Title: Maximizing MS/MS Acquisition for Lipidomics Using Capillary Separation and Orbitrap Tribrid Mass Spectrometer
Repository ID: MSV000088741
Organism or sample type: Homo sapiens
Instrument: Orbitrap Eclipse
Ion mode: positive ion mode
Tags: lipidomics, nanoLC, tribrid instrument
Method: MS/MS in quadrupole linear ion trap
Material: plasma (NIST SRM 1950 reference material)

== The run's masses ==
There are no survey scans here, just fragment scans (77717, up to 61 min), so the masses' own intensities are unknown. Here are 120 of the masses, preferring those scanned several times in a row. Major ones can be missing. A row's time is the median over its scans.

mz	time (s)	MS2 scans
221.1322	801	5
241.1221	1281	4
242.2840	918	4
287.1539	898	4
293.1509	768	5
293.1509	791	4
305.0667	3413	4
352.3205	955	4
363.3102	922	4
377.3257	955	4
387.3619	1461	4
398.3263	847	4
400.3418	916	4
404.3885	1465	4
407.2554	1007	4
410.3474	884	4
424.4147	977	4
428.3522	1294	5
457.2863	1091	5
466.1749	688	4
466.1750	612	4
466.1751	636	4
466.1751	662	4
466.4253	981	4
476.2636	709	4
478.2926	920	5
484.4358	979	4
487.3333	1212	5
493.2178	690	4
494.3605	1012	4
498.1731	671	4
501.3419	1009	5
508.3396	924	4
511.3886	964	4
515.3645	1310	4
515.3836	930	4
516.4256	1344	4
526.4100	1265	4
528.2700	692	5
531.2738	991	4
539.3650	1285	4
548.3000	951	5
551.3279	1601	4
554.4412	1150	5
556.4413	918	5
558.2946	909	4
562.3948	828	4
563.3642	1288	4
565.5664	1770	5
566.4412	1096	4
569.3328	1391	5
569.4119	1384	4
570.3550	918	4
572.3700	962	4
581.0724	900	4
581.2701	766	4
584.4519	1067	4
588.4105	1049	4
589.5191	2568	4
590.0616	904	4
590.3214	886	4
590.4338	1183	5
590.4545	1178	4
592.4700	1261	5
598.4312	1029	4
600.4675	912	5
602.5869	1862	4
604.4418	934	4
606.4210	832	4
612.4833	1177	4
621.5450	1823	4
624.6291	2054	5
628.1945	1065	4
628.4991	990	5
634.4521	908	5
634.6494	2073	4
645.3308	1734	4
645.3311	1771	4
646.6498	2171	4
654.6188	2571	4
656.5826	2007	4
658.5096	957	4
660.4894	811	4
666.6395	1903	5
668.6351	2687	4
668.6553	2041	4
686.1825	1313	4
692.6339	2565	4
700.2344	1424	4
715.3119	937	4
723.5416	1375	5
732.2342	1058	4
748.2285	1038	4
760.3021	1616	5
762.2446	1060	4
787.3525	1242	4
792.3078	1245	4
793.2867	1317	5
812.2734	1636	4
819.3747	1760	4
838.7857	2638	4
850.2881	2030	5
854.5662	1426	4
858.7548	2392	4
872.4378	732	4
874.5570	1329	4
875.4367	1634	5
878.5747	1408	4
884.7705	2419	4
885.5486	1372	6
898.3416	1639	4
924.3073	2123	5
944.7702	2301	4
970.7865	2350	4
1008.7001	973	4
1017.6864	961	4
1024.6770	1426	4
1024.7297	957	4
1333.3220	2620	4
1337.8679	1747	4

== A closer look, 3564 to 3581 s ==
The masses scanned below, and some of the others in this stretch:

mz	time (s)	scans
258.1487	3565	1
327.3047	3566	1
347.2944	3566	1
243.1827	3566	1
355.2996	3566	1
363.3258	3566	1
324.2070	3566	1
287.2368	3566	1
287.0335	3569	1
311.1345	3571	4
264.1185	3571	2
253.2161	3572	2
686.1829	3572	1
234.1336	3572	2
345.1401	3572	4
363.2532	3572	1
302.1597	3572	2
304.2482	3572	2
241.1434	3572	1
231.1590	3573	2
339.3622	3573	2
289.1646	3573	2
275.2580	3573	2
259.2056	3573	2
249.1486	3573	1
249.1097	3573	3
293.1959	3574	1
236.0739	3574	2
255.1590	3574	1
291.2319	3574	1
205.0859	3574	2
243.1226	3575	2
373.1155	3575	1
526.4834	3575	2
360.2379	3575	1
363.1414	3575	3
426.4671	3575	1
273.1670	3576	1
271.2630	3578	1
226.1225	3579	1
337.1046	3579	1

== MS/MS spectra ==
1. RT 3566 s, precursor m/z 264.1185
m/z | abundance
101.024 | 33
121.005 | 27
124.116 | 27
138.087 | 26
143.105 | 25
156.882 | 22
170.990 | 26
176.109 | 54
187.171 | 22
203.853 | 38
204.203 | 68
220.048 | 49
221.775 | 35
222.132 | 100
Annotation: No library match. Formula: undetermined.

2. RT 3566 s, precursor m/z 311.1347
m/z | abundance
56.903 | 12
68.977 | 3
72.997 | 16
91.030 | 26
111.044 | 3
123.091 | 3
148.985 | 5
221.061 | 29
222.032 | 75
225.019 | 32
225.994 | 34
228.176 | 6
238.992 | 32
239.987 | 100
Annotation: Reads as siloxane background ion. A better scan would help confirm this.

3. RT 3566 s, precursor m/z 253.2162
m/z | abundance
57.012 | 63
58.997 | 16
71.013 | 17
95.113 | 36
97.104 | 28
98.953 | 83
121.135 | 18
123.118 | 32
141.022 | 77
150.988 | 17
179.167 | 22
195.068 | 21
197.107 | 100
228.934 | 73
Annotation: Tentative composition C16H29O2+. Much of the strong signal is not assigned to this ion.

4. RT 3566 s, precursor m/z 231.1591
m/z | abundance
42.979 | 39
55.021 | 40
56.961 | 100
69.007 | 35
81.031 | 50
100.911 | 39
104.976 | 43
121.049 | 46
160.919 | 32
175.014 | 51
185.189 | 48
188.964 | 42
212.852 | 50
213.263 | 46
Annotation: Tentative composition C12H23O4+. Much of the strong signal is not assigned to this ion.

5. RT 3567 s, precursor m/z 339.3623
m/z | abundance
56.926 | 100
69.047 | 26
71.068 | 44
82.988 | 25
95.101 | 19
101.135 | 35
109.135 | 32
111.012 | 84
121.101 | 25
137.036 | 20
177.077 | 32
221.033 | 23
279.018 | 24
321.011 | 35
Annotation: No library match. Formula: undetermined.

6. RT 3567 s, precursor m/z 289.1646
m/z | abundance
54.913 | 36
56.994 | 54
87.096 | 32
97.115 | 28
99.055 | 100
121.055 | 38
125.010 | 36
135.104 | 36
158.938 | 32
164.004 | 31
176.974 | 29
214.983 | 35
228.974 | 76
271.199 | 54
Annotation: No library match. Formula: undetermined.

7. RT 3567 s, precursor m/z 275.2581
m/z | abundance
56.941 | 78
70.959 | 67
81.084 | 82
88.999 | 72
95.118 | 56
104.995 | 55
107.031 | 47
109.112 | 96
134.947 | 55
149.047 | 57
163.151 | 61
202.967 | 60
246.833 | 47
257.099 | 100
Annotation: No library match. Formula: undetermined.

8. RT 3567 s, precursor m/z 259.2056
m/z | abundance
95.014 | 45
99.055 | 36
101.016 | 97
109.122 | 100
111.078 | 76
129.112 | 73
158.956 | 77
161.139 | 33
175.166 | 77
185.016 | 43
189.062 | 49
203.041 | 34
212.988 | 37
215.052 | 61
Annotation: Tentative composition C18H27O+. Much of the strong signal is not assigned to this ion.

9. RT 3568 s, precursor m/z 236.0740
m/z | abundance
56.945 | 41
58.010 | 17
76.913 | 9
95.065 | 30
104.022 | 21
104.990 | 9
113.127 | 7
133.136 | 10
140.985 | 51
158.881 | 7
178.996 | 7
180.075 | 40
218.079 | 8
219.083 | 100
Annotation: Tentative composition C12H14NO2S+. A better scan would help confirm this. Much of the strong signal is not assigned to this ion.

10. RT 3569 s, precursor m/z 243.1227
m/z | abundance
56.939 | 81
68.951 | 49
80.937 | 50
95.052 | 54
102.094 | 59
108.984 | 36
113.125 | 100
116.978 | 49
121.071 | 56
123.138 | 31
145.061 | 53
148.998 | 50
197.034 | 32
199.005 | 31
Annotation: Tentative composition C12H19O5+. Another ion of the same compound would help confirm this. Much of the strong signal is not assigned to this ion.

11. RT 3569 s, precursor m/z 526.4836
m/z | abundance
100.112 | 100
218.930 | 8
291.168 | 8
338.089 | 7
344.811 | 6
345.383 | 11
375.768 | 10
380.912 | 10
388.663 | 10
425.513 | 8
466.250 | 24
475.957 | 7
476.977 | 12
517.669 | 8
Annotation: Tentative composition C32H64NO4+.
Peaks:
  100.112: C6H14N+

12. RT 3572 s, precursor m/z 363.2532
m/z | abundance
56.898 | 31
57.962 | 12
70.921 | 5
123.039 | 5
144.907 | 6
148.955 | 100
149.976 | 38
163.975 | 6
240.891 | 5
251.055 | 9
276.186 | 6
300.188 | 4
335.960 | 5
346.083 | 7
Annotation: Tentative composition C22H35O4+. A better scan would help confirm this. Much of the strong signal is not assigned to this ion.

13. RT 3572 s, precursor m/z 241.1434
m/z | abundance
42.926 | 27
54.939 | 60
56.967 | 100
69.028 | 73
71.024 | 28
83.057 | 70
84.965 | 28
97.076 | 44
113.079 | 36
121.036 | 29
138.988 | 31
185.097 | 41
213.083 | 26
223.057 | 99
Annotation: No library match. Formula: undetermined.

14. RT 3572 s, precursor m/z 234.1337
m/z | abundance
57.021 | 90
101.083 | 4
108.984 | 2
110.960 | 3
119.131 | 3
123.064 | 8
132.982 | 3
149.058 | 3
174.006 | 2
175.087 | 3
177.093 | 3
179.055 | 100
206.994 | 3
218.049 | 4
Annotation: Tentative composition C10H20NO5+. Much of the strong signal is not assigned to this ion.

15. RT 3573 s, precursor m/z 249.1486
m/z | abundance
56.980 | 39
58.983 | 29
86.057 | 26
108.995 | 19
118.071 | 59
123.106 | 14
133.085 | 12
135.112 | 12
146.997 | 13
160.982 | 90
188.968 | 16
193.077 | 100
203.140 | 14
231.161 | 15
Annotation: Tentative composition C15H21O3+. Much of the strong signal is not assigned to this ion.

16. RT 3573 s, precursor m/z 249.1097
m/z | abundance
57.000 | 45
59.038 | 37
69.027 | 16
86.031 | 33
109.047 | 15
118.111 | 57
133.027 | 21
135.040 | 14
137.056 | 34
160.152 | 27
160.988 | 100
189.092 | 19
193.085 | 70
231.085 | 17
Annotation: Tentative composition C12H18NaO4+. Another ion of the same compound would help confirm this. Much of the strong signal is not assigned to this ion.

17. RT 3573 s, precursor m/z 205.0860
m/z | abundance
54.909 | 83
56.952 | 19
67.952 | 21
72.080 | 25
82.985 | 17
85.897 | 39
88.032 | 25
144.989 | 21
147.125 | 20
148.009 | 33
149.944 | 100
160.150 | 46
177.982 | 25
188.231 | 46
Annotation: Tentative composition C12H13O3+. A better scan would help confirm this. Much of the strong signal is not assigned to this ion.

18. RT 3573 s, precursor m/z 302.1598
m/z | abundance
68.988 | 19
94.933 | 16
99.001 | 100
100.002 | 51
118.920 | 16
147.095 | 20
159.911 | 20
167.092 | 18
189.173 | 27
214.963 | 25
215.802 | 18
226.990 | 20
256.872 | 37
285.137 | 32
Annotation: Ion formula C14H24NO6+; adduct and structure open. A better scan would help confirm this. Much of the strong signal is not assigned to this ion.

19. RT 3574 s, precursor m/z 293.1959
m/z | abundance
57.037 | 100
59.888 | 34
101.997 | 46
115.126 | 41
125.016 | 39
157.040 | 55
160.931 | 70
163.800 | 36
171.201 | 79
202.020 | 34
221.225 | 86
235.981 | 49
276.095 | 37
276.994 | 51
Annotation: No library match. Formula: undetermined.

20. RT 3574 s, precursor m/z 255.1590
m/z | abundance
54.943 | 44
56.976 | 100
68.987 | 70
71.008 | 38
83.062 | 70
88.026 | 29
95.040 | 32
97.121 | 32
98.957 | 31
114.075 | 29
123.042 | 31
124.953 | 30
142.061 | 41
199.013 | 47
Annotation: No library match. Formula: undetermined.

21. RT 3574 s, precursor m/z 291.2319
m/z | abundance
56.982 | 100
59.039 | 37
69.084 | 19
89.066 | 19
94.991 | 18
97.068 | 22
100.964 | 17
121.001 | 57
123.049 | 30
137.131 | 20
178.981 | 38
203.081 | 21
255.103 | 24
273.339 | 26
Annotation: Tentative composition C19H31O2+. Much of the strong signal is not assigned to this ion.

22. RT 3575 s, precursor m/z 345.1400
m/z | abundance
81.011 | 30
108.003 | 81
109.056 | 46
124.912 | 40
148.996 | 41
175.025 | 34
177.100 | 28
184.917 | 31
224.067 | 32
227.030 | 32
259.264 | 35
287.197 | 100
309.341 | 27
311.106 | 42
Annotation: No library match. Formula: undetermined.

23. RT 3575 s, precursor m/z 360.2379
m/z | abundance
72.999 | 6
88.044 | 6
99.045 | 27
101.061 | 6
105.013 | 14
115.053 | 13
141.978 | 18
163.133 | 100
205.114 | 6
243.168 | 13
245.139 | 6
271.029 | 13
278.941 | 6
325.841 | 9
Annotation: Tentative composition C18H34NO6+.
Peaks:
  163.133: C8H19O3+
  115.053: C9H7+

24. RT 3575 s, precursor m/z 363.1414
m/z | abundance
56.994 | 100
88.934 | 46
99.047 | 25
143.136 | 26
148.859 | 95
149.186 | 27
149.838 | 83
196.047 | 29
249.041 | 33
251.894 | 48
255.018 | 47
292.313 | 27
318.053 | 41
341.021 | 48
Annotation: Tentative composition C17H24NaO7+. Much of the strong signal is not assigned to this ion.

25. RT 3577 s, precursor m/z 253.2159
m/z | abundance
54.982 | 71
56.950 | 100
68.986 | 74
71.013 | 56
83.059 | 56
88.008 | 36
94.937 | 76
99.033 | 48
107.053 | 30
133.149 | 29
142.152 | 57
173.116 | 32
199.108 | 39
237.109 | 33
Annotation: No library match. Formula: undetermined.

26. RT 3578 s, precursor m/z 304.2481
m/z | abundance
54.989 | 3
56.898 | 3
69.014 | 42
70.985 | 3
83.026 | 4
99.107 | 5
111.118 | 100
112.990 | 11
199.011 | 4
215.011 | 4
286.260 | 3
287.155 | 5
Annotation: Tentative composition C16H34NO4+. Another ion of the same compound would help confirm this.

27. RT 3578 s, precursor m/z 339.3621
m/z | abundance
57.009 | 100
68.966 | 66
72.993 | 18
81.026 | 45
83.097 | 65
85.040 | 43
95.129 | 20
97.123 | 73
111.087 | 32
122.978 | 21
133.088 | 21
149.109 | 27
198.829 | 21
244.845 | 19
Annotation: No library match. Formula: undetermined.

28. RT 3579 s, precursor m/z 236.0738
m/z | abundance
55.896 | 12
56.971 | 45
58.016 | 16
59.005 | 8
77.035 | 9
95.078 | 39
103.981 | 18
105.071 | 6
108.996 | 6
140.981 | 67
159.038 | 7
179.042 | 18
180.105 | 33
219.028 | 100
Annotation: Tentative composition C12H14NO2S+. A better scan would help confirm this. Much of the strong signal is not assigned to this ion.

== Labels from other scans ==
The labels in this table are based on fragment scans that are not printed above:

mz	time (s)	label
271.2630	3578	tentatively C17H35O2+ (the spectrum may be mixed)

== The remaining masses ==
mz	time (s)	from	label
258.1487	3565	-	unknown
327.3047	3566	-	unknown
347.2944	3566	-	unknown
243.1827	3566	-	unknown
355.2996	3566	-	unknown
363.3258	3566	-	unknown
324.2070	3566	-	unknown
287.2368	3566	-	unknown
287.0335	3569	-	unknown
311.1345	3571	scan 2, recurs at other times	probably a siloxane background ion (perhaps background, or a peak's tail)
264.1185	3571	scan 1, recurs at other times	unknown (perhaps background, or a peak's tail)
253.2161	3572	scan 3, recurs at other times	tentatively C16H29O2+ (the spectrum may be mixed) (perhaps background, or a peak's tail)
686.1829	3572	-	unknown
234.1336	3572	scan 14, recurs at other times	tentatively C10H20NO5+ (the spectrum may be mixed) (perhaps background, or a peak's tail)
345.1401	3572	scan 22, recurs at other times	unknown (perhaps background, or a peak's tail)
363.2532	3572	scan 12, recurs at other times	tentatively C22H35O4+ (the spectrum may be mixed) (perhaps background, or a peak's tail)
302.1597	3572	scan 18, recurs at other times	probably C14H24NO6+ (the spectrum may be mixed) (perhaps background, or a peak's tail)
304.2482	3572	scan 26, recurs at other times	tentatively C16H34NO4+ (perhaps background, or a peak's tail)
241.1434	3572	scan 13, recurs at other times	unknown (perhaps background, or a peak's tail)
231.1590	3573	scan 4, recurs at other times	tentatively C12H23O4+ (the spectrum may be mixed) (perhaps background, or a peak's tail)
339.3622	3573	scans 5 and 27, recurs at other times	unknown (perhaps background, or a peak's tail)
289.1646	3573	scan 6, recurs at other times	unknown (perhaps background, or a peak's tail)
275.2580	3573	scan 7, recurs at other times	unknown (perhaps background, or a peak's tail)
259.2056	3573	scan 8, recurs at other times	tentatively C18H27O+ (the spectrum may be mixed) (perhaps background, or a peak's tail)
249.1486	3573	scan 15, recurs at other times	tentatively C15H21O3+ (the spectrum may be mixed) (perhaps background, or a peak's tail)
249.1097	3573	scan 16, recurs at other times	tentatively C12H18NaO4+ (the spectrum may be mixed) (perhaps background, or a peak's tail)
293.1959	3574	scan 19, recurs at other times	unknown (perhaps background, or a peak's tail)
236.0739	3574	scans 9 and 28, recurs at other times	tentatively C12H14NO2S+ (the spectrum may be mixed) (perhaps background, or a peak's tail)
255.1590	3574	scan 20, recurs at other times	unknown (perhaps background, or a peak's tail)
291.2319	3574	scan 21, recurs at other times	tentatively C19H31O2+ (the spectrum may be mixed) (perhaps background, or a peak's tail)
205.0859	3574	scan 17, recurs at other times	tentatively C12H13O3+ (the spectrum may be mixed) (perhaps background, or a peak's tail)
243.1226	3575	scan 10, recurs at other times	tentatively C12H19O5+ (the spectrum may be mixed) (perhaps background, or a peak's tail)
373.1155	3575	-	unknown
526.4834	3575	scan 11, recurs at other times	tentatively C32H64NO4+ (perhaps background, or a peak's tail)
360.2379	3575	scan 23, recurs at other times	tentatively C18H34NO6+ (perhaps background, or a peak's tail)
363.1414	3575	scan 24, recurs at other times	tentatively C17H24NaO7+ (the spectrum may be mixed) (perhaps background, or a peak's tail)
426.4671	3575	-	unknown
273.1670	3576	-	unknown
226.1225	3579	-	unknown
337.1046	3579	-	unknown